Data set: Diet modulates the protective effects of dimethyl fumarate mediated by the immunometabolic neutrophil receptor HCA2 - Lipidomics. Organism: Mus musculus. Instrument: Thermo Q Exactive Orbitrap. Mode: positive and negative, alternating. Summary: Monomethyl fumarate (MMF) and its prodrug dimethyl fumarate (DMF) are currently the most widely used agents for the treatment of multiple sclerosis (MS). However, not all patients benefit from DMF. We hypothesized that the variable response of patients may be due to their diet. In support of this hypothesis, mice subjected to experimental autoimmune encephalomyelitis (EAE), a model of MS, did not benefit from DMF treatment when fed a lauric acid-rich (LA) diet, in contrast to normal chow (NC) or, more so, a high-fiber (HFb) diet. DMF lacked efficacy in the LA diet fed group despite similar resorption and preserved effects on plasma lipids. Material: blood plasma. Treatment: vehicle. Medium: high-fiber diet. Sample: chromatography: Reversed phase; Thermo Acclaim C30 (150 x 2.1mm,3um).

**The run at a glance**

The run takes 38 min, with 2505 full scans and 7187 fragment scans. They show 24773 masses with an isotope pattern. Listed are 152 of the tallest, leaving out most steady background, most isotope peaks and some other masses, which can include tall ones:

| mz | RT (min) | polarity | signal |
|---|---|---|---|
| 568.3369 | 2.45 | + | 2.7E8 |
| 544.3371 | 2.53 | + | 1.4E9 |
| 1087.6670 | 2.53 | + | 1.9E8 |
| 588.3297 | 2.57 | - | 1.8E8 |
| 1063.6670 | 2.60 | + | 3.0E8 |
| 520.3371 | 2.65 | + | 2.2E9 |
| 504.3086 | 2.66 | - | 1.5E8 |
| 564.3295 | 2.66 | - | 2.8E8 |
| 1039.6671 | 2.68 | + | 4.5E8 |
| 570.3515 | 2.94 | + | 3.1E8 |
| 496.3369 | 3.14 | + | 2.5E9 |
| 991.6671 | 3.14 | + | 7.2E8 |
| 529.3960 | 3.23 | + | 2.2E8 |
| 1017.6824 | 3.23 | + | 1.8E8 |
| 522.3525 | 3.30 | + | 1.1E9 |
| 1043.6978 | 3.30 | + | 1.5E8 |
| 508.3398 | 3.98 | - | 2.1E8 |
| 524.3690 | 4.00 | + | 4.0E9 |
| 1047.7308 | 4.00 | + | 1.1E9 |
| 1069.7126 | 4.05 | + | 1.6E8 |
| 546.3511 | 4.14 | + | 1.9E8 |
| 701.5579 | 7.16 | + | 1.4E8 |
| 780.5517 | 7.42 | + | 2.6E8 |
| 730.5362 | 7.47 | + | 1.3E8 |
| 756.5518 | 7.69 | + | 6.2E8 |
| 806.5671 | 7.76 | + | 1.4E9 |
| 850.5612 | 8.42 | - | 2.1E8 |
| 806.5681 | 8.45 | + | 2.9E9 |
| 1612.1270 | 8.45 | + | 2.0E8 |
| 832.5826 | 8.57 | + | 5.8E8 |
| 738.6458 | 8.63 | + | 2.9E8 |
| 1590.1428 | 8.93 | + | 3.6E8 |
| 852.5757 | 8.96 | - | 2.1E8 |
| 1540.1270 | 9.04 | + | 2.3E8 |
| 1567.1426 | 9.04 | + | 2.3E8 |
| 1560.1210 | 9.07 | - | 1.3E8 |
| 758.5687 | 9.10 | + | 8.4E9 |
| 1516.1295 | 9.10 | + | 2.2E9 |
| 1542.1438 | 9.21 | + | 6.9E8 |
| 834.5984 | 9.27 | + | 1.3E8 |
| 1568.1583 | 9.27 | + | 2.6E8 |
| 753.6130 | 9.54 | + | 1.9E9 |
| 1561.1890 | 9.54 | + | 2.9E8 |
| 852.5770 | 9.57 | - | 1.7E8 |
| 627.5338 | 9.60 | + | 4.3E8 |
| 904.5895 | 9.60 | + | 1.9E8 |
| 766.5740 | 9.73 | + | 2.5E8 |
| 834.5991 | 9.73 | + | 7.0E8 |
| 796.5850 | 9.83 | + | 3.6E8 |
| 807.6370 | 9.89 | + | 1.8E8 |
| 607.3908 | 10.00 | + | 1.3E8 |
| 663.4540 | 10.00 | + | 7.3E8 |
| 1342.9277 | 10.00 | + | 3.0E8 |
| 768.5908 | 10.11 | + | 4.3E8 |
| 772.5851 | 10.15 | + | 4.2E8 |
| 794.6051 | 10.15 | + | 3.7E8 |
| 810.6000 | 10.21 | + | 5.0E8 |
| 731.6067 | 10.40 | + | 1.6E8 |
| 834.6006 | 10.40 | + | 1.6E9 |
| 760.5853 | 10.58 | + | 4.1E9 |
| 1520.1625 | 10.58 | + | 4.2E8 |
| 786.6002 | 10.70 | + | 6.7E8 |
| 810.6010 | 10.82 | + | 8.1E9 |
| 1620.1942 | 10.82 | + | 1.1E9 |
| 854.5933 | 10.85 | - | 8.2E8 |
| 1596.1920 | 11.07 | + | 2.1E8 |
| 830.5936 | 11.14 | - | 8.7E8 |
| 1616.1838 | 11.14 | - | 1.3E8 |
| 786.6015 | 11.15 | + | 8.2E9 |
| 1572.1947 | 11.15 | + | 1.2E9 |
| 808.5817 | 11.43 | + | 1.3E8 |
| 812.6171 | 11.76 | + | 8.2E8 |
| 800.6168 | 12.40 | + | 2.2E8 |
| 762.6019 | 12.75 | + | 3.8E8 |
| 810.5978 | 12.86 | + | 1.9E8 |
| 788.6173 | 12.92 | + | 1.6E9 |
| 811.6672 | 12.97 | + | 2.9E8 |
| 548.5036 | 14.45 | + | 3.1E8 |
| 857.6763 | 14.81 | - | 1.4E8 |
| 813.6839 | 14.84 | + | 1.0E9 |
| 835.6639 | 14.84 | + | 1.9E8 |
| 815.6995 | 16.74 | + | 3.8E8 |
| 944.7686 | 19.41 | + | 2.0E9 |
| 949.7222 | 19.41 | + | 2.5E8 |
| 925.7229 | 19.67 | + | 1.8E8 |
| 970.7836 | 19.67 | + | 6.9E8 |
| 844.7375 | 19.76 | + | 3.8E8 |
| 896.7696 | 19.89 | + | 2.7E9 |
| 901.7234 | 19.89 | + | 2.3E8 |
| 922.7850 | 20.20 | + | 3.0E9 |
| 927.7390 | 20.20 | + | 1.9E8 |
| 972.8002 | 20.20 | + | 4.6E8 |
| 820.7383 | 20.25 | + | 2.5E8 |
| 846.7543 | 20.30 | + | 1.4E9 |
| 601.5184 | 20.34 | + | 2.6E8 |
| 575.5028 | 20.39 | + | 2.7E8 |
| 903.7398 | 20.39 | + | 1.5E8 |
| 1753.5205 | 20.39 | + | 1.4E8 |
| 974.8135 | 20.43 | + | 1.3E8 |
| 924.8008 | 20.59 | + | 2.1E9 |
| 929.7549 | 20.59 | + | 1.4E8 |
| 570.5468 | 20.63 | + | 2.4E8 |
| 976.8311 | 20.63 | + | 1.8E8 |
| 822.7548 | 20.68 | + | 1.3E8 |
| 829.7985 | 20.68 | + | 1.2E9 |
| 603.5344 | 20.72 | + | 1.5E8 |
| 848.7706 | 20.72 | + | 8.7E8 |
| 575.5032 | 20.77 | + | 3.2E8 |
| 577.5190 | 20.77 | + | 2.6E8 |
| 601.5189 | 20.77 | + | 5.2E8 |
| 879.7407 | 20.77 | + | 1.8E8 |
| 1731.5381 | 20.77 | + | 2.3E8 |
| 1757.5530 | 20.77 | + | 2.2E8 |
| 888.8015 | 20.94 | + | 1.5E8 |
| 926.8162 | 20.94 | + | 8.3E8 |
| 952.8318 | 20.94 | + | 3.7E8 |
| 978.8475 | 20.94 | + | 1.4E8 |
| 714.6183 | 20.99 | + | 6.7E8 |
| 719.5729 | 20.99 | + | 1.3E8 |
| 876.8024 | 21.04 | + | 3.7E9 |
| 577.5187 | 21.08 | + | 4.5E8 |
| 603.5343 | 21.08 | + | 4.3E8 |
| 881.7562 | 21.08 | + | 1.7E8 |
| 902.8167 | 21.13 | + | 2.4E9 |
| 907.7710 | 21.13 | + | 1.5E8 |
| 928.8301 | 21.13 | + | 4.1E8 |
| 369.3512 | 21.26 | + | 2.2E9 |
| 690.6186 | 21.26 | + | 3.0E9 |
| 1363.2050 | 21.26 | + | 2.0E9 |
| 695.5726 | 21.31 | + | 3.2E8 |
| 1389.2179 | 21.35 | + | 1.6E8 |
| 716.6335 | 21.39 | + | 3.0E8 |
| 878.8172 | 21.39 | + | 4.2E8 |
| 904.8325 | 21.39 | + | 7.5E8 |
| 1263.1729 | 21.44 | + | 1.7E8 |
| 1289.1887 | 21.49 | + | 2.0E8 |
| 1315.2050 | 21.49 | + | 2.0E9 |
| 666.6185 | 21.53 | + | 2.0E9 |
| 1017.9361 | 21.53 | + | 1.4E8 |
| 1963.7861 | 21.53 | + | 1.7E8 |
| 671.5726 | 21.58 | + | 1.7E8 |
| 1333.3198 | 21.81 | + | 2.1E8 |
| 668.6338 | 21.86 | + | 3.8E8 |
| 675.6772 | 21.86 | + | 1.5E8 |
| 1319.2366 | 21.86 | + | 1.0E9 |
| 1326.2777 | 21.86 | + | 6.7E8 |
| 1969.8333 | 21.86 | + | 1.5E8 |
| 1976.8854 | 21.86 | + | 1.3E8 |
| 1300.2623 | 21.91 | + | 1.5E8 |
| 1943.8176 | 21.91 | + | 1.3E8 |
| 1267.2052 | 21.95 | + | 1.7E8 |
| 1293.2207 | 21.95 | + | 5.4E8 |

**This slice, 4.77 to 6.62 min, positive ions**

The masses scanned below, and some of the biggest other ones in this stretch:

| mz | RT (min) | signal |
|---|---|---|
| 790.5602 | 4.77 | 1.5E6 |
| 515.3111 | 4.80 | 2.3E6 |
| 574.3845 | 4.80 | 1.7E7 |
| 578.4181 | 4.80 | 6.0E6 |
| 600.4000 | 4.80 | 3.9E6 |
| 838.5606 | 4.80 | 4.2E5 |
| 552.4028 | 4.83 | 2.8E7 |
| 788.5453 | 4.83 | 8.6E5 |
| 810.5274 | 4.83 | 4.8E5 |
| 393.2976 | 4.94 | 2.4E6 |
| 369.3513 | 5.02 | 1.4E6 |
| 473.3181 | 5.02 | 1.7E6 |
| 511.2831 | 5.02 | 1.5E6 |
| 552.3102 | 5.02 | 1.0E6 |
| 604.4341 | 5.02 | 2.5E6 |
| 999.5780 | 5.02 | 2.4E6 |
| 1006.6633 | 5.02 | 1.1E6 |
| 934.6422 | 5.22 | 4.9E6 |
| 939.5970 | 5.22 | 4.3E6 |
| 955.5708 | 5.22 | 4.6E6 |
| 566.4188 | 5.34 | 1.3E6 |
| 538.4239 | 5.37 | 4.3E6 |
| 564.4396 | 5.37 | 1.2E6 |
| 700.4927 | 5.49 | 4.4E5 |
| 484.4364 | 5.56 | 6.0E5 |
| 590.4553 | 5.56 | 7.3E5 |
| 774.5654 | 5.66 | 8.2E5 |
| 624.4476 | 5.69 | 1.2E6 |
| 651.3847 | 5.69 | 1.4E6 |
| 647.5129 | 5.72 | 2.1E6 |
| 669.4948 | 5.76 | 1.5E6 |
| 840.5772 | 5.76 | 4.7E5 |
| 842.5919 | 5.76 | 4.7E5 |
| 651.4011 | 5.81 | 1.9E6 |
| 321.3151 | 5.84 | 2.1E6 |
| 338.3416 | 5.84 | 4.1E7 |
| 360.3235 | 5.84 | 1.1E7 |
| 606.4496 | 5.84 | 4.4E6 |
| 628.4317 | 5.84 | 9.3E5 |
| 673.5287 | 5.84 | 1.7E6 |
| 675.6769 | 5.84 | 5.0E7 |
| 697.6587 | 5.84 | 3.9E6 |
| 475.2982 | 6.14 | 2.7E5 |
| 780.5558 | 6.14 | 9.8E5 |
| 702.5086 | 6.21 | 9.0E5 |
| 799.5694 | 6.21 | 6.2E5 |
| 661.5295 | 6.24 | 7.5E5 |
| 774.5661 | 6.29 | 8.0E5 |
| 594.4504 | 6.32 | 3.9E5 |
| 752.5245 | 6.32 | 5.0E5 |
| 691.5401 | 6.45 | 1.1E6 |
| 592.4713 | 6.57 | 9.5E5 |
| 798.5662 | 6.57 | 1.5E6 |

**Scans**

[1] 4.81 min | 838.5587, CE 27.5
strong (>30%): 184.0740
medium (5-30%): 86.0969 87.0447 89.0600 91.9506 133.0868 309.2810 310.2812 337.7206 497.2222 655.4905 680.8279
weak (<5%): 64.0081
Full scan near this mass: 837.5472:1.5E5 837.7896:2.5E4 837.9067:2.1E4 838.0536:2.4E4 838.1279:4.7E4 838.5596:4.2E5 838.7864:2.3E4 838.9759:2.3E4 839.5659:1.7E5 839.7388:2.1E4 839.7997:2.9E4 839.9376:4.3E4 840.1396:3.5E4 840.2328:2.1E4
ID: Composition C46H81NO10P+; not identified further.
Peaks: 86.0969 C5H12N+; 87.0447 C4H7O2+; 184.0740 C5H15NO4P+; 309.2810 C20H37O2+

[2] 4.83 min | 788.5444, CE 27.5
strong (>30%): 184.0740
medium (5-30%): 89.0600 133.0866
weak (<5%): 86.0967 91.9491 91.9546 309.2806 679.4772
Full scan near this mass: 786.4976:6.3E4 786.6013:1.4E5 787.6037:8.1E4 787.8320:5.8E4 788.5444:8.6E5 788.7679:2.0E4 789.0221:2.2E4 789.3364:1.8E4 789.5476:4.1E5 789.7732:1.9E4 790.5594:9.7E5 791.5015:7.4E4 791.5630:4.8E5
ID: Probably PS 36:2, C42H78NO10P, as [M+H]+.
Peaks: 184.0740 C5H15NO4P+; 309.2806 C20H37O2+

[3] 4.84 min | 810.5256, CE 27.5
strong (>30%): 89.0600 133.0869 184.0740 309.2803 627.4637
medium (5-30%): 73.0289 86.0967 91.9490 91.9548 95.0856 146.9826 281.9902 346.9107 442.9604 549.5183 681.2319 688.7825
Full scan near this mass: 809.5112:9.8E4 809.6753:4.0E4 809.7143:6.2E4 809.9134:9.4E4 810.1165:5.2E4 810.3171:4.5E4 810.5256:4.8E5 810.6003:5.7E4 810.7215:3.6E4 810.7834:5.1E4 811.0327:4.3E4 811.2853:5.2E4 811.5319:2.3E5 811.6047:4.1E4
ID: Comes out with scan 2, and together they fit one molecule, C42H78NO10P, as [M+H]+ there and [M+Na]+ here. So this ion is probably C42H78NNaO10P+.
Peaks: 73.0289 C3H5O2+; 86.0967 C5H12N+; 95.0856 C7H11+; 146.9826 C2H5NaO4P+; 309.2803 C20H37O2+

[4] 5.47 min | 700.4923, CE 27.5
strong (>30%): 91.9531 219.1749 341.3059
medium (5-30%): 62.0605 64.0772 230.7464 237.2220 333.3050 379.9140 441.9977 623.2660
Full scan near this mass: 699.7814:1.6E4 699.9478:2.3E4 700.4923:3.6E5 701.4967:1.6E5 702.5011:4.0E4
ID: Tentatively the lipid PC 30:3 (C38H70NO8P, [M+H]+). A better scan would help confirm this.
Peaks: 62.0605 C2H8NO+; 219.1749 C15H23O+; 237.2220 C16H29O+; 333.3050 C22H39NO+•; 341.3059 C21H41O3+

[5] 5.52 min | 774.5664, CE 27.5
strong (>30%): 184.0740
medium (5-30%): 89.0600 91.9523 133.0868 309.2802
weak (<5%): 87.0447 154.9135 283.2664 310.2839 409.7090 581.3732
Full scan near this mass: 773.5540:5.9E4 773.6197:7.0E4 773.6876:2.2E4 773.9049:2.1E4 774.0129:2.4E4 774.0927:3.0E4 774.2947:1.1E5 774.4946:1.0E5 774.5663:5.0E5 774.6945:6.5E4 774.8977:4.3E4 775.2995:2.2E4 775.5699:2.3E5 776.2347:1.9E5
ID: Best ion formula, uncertain: C42H81NO9P+. Class: Glycerophospholipids.
Peaks: 184.0740 C5H15NO4P+; 309.2802 C20H37O2+

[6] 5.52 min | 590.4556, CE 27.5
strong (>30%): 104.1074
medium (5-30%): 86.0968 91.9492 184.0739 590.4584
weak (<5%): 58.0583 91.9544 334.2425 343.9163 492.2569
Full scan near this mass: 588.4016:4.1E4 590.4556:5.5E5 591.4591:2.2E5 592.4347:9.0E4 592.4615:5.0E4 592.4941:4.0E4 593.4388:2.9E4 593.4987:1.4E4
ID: Tentatively the lipid LPC O-24:2 (C32H64NO6P, [M+H]+).
Peaks: 86.0968 C5H12N+; 104.1074 C5H14NO+; 184.0739 C5H15NO4P+; 590.4584 C32H65NO6P+ precursor

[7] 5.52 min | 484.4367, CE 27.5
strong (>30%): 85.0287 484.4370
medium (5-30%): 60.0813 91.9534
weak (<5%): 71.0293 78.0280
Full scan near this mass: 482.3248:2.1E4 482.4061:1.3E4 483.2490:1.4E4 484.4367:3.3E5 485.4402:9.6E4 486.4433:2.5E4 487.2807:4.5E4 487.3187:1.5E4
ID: Composition C29H58NO4+; not identified further. Class: Fatty Acyls.
Peaks: 60.0813 C3H10N+; 85.0287 C4H5O2+; 484.4370 C29H58NO4+ precursor

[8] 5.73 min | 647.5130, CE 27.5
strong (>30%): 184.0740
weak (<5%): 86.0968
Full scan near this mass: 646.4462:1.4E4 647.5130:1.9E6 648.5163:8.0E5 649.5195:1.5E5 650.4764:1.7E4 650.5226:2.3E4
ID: Ion C35H72N2O6P+, likely [M+H]+ of C35H71N2O6P; structure open.
Peaks: 184.0740 C5H15NO4P+

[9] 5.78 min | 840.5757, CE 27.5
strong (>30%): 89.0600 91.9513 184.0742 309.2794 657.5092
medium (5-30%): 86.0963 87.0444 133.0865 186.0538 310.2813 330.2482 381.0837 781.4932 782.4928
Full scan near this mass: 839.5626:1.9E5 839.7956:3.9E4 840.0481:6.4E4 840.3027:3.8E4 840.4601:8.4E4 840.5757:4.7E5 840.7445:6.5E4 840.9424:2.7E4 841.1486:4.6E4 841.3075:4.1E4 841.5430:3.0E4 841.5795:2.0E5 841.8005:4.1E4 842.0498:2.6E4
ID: Best ion formula, uncertain: C44H84NNaO10P+. Another ion of the same compound would help confirm this.
Peaks: 86.0963 C5H12N+; 87.0444 C4H7O2+; 782.4928 C40H74NNaO10P+ (C4H10 lost)

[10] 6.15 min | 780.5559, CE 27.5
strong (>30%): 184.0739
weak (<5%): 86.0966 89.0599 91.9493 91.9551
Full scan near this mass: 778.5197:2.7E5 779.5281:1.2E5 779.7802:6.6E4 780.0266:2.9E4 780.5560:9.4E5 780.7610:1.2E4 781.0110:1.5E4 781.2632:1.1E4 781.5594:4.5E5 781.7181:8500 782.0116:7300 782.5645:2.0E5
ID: PC 36:5, C44H78NO8P, [M+H]+; phosphatidylcholine by its class-specific fragments.
Peaks: 86.0966 C5H12N+; 184.0739 C5H15NO4P+

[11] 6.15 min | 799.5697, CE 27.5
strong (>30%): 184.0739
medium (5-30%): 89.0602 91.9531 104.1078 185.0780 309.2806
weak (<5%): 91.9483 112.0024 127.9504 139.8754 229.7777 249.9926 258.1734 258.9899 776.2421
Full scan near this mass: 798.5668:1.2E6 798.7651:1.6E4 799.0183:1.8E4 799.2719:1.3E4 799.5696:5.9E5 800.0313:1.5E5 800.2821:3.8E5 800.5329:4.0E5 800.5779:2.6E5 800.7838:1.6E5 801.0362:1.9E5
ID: Probably PC 36:4;O, C44H80NO9P, as [M+H]+. The selected precursor is its M+1 isotope peak.

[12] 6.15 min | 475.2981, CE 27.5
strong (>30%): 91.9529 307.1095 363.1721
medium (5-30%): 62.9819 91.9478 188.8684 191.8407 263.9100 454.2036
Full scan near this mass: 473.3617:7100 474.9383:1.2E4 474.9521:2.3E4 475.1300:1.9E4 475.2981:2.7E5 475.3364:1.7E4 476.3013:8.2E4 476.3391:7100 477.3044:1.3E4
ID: Ion C28H44O4P+, likely [M+H]+ of C28H43O4P; structure open. A better scan would help confirm this.
Peaks: 307.1095 C16H20O4P+ (C12H24 lost); 363.1721 C20H28O4P+ (C8H16 lost)
Chance of each structure for C28H43O4P [M+H]+: 0.31 bis(2,4-ditert-butylphenyl) hydrogen phosphate, CC(C)(C)c1ccc(OP(=O)(O)Oc2ccc(C(C)(C)C)cc2C(C)(C)C)c(C(C)(C)C)c1; 0.08 CC(C)(C)CC(C)(C)c1ccc(OP(=O)(O)Oc2ccc(C(C)(C)CC(C)(C)C)cc2)cc1; 0.03 bis(4-tert-butylphenyl) 2-ethylhexyl phosphate, CCCCC(CC)COP(=O)(Oc1ccc(C(C)(C)C)cc1)Oc1ccc(C(C)(C)C)cc1; 0.03 bis(3,5-ditert-butylphenyl) hydrogen phosphate, CC(C)(C)c1cc(OP(=O)(O)Oc2cc(C(C)(C)C)cc(C(C)(C)C)c2)cc(C(C)(C)C)c1; 0.55 not listed

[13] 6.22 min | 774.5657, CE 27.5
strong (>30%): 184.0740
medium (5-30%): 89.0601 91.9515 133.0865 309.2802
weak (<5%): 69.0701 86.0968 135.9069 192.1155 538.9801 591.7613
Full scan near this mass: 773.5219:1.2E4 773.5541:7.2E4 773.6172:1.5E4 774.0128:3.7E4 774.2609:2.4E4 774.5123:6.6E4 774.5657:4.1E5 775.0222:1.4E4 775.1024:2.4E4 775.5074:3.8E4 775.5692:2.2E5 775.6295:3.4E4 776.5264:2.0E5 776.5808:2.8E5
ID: Best ion formula, uncertain: C42H81NO9P+. Class: Glycerophospholipids.
Peaks: 86.0968 C5H12N+; 184.0740 C5H15NO4P+; 309.2802 C20H37O2+

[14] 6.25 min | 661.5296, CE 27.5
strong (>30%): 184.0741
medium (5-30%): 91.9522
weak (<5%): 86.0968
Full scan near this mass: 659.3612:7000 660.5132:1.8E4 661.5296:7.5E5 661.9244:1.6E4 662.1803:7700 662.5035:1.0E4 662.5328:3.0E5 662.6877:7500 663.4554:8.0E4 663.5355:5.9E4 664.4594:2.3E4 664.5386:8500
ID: sphingomyelin; SM 31:1;O2; C36H73N2O6P; [M+H]+.
Peaks: 184.0741 C5H15NO4P+

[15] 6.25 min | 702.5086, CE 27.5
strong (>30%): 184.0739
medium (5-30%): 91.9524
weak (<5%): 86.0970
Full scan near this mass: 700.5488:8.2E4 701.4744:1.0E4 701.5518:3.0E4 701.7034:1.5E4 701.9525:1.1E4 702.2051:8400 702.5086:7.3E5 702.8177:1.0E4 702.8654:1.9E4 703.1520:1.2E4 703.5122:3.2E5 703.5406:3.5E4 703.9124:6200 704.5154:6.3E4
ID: Lipid: PC 30:2 (C38H72NO8P, [M+H]+).
Peaks: 184.0739 C5H15NO4P+

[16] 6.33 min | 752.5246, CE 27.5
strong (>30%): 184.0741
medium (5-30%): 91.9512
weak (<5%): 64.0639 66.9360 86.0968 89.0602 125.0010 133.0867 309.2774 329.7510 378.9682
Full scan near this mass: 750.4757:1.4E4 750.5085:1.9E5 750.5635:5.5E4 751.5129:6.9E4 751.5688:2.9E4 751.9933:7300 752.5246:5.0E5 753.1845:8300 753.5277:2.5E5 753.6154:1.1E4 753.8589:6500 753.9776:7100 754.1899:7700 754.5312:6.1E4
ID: phosphatidylcholine; PC 34:5; C42H74NO8P; [M+H]+.
Peaks: 184.0741 C5H15NO4P+

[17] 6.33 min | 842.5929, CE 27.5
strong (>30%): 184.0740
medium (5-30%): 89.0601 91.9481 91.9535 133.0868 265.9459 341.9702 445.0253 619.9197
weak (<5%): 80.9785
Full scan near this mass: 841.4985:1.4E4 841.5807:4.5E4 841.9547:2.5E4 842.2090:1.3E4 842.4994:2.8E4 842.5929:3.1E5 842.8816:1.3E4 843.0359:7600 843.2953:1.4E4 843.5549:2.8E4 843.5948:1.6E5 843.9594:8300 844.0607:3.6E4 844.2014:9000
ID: Best ion formula, uncertain: C46H85NO10P+.
Peaks: 184.0740 C5H15NO4P+

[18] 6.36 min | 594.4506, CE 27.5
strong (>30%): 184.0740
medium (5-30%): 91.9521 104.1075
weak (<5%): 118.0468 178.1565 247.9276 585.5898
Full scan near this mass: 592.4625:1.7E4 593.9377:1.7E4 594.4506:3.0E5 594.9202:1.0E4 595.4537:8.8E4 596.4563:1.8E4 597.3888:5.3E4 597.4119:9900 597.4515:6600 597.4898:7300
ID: lysophosphatidylcholine; LPC 23:0; C31H64NO7P; [M+H]+.
Peaks: 104.1075 C5H14NO+; 184.0740 C5H15NO4P+

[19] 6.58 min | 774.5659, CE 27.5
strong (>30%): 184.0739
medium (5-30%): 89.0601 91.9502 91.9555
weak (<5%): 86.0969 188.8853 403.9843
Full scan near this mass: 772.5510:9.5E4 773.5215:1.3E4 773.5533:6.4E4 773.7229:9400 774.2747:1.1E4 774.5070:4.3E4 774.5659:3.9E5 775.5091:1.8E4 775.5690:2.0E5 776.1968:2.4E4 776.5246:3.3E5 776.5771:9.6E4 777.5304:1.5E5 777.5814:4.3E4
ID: Best ion formula, uncertain: C42H81NO9P+.
Peaks: 86.0969 C5H12N+; 184.0739 C5H15NO4P+

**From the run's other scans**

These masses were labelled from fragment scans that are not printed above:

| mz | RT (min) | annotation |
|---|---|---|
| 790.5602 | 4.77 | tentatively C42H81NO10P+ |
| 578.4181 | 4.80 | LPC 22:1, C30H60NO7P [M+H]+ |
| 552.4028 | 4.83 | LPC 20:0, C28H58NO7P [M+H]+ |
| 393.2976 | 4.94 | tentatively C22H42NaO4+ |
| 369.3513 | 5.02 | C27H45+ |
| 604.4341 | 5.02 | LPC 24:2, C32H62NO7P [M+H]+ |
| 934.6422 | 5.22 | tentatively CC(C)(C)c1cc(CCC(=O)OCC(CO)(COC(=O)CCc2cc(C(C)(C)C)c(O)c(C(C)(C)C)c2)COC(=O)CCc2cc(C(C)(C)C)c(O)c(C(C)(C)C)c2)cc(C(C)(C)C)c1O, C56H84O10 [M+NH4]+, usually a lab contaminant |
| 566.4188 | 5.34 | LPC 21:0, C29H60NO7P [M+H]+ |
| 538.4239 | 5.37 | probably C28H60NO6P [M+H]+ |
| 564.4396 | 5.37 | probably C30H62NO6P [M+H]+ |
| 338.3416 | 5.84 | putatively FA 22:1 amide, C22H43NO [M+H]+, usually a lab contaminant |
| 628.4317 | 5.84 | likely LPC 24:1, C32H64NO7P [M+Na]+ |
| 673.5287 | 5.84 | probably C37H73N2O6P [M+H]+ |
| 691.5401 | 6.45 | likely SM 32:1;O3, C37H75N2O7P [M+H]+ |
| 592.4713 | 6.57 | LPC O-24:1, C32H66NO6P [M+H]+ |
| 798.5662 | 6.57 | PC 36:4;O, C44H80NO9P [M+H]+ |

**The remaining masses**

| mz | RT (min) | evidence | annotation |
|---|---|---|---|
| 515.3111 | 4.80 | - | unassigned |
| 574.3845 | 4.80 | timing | probably [M+Na]+ of the molecule that gives 552.4028 (LPC 20:0) |
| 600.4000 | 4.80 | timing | probably [M+Na]+ of the molecule that gives 578.4181 (LPC 22:1) |
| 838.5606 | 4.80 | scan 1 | C46H81NO10P+ |
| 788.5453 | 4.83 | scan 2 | likely PS 36:2, C42H78NO10P [M+H]+ |
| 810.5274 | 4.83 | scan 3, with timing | probably [M+Na]+ of the molecule that gives 788.5453 (likely PS 36:2) |
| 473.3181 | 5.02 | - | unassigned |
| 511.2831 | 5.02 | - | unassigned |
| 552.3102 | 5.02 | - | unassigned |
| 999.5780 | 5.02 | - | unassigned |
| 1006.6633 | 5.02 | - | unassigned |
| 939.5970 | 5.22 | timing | probably [M+Na]+ of the molecule that gives 934.6422 (C56H84O10), usually a lab contaminant |
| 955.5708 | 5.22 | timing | probably [M+K]+ of the molecule that gives 934.6422 (C56H84O10), usually a lab contaminant |
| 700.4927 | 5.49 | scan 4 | tentatively PC 30:3, C38H70NO8P [M+H]+ |
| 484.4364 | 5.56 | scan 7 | C29H58NO4+ |
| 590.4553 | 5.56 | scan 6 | tentatively LPC O-24:2, C32H64NO6P [M+H]+ |
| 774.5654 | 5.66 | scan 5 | tentatively C42H81NO9P+ |
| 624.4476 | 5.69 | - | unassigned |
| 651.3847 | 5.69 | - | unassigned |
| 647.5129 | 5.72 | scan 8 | probably C35H71N2O6P [M+H]+ |
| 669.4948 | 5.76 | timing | probably [M+Na]+ of the molecule that gives 647.5129 (C35H71N2O6P) |
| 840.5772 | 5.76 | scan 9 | tentatively C44H84NNaO10P+ |
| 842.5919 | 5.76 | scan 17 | tentatively C46H85NO10P+ |
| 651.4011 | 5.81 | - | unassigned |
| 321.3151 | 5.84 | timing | probably [M+H-NH3]+ of the molecule that gives 338.3416 (putatively FA 22:1 amide), usually a lab contaminant |
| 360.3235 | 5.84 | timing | probably [M+Na]+ of the molecule that gives 338.3416 (putatively FA 22:1 amide), usually a lab contaminant |
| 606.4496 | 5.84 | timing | probably [M+H]+ of the molecule that gives 628.4317 (likely LPC 24:1) |
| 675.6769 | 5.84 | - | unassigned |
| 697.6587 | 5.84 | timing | probably [2M+Na]+ of the molecule that gives 338.3416 (putatively FA 22:1 amide), usually a lab contaminant |
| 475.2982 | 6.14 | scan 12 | probably C28H43O4P [M+H]+ |
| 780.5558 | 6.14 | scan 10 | PC 36:5, C44H78NO8P [M+H]+ |
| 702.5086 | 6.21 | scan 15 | PC 30:2, C38H72NO8P [M+H]+ |
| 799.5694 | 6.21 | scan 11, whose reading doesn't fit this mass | unassigned |
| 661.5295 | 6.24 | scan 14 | SM 31:1;O2, C36H73N2O6P [M+H]+ |
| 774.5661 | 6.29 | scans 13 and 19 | tentatively C42H81NO9P+ |
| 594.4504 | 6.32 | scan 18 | LPC 23:0, C31H64NO7P [M+H]+ |
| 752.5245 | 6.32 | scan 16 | PC 34:5, C42H74NO8P [M+H]+ |

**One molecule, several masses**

- At 4.80 min, 2 masses probably come from one molecule, LPC 22:1 (C30H60NO7P): 578.4181 [M+H]+ and 600.4000 [M+Na]+.
- At 4.83 min, 2 masses probably come from one molecule, likely PS 36:2 (C42H78NO10P): 788.5453 [M+H]+ and 810.5274 [M+Na]+.
- At 4.83 min, 2 masses probably come from one molecule, LPC 20:0 (C28H58NO7P): 552.4028 [M+H]+ and 574.3845 [M+Na]+.
- At 5.22 min, 3 masses probably come from one molecule, tentatively CC(C)(C)c1cc(CCC(=O)OCC(CO)(COC(=O)CCc2cc(C(C)(C)C)c(O)c(C(C)(C)C)c2)COC(=O)CCc2cc(C(C)(C)C)c(O)c(C(C)(C)C)c2)cc(C(C)(C)C)c1O (C56H84O10), usually a lab contaminant: 934.6422 [M+NH4]+, 939.5970 [M+Na]+ and 955.5708 [M+K]+.
- At 5.72 min, 2 masses probably come from one molecule, C35H71N2O6P: 647.5129 [M+H]+ and 669.4948 [M+Na]+.
- At 5.84 min, 4 masses probably come from one molecule, putatively FA 22:1 amide (C22H43NO), usually a lab contaminant: 338.3416 [M+H]+, 360.3235 [M+Na]+, 697.6587 [2M+Na]+ and 321.3151 [M+H-NH3]+.
- At 5.84 min, 2 masses probably come from one molecule, likely LPC 24:1 (C32H64NO7P): 628.4317 [M+Na]+ and 606.4496 [M+H]+.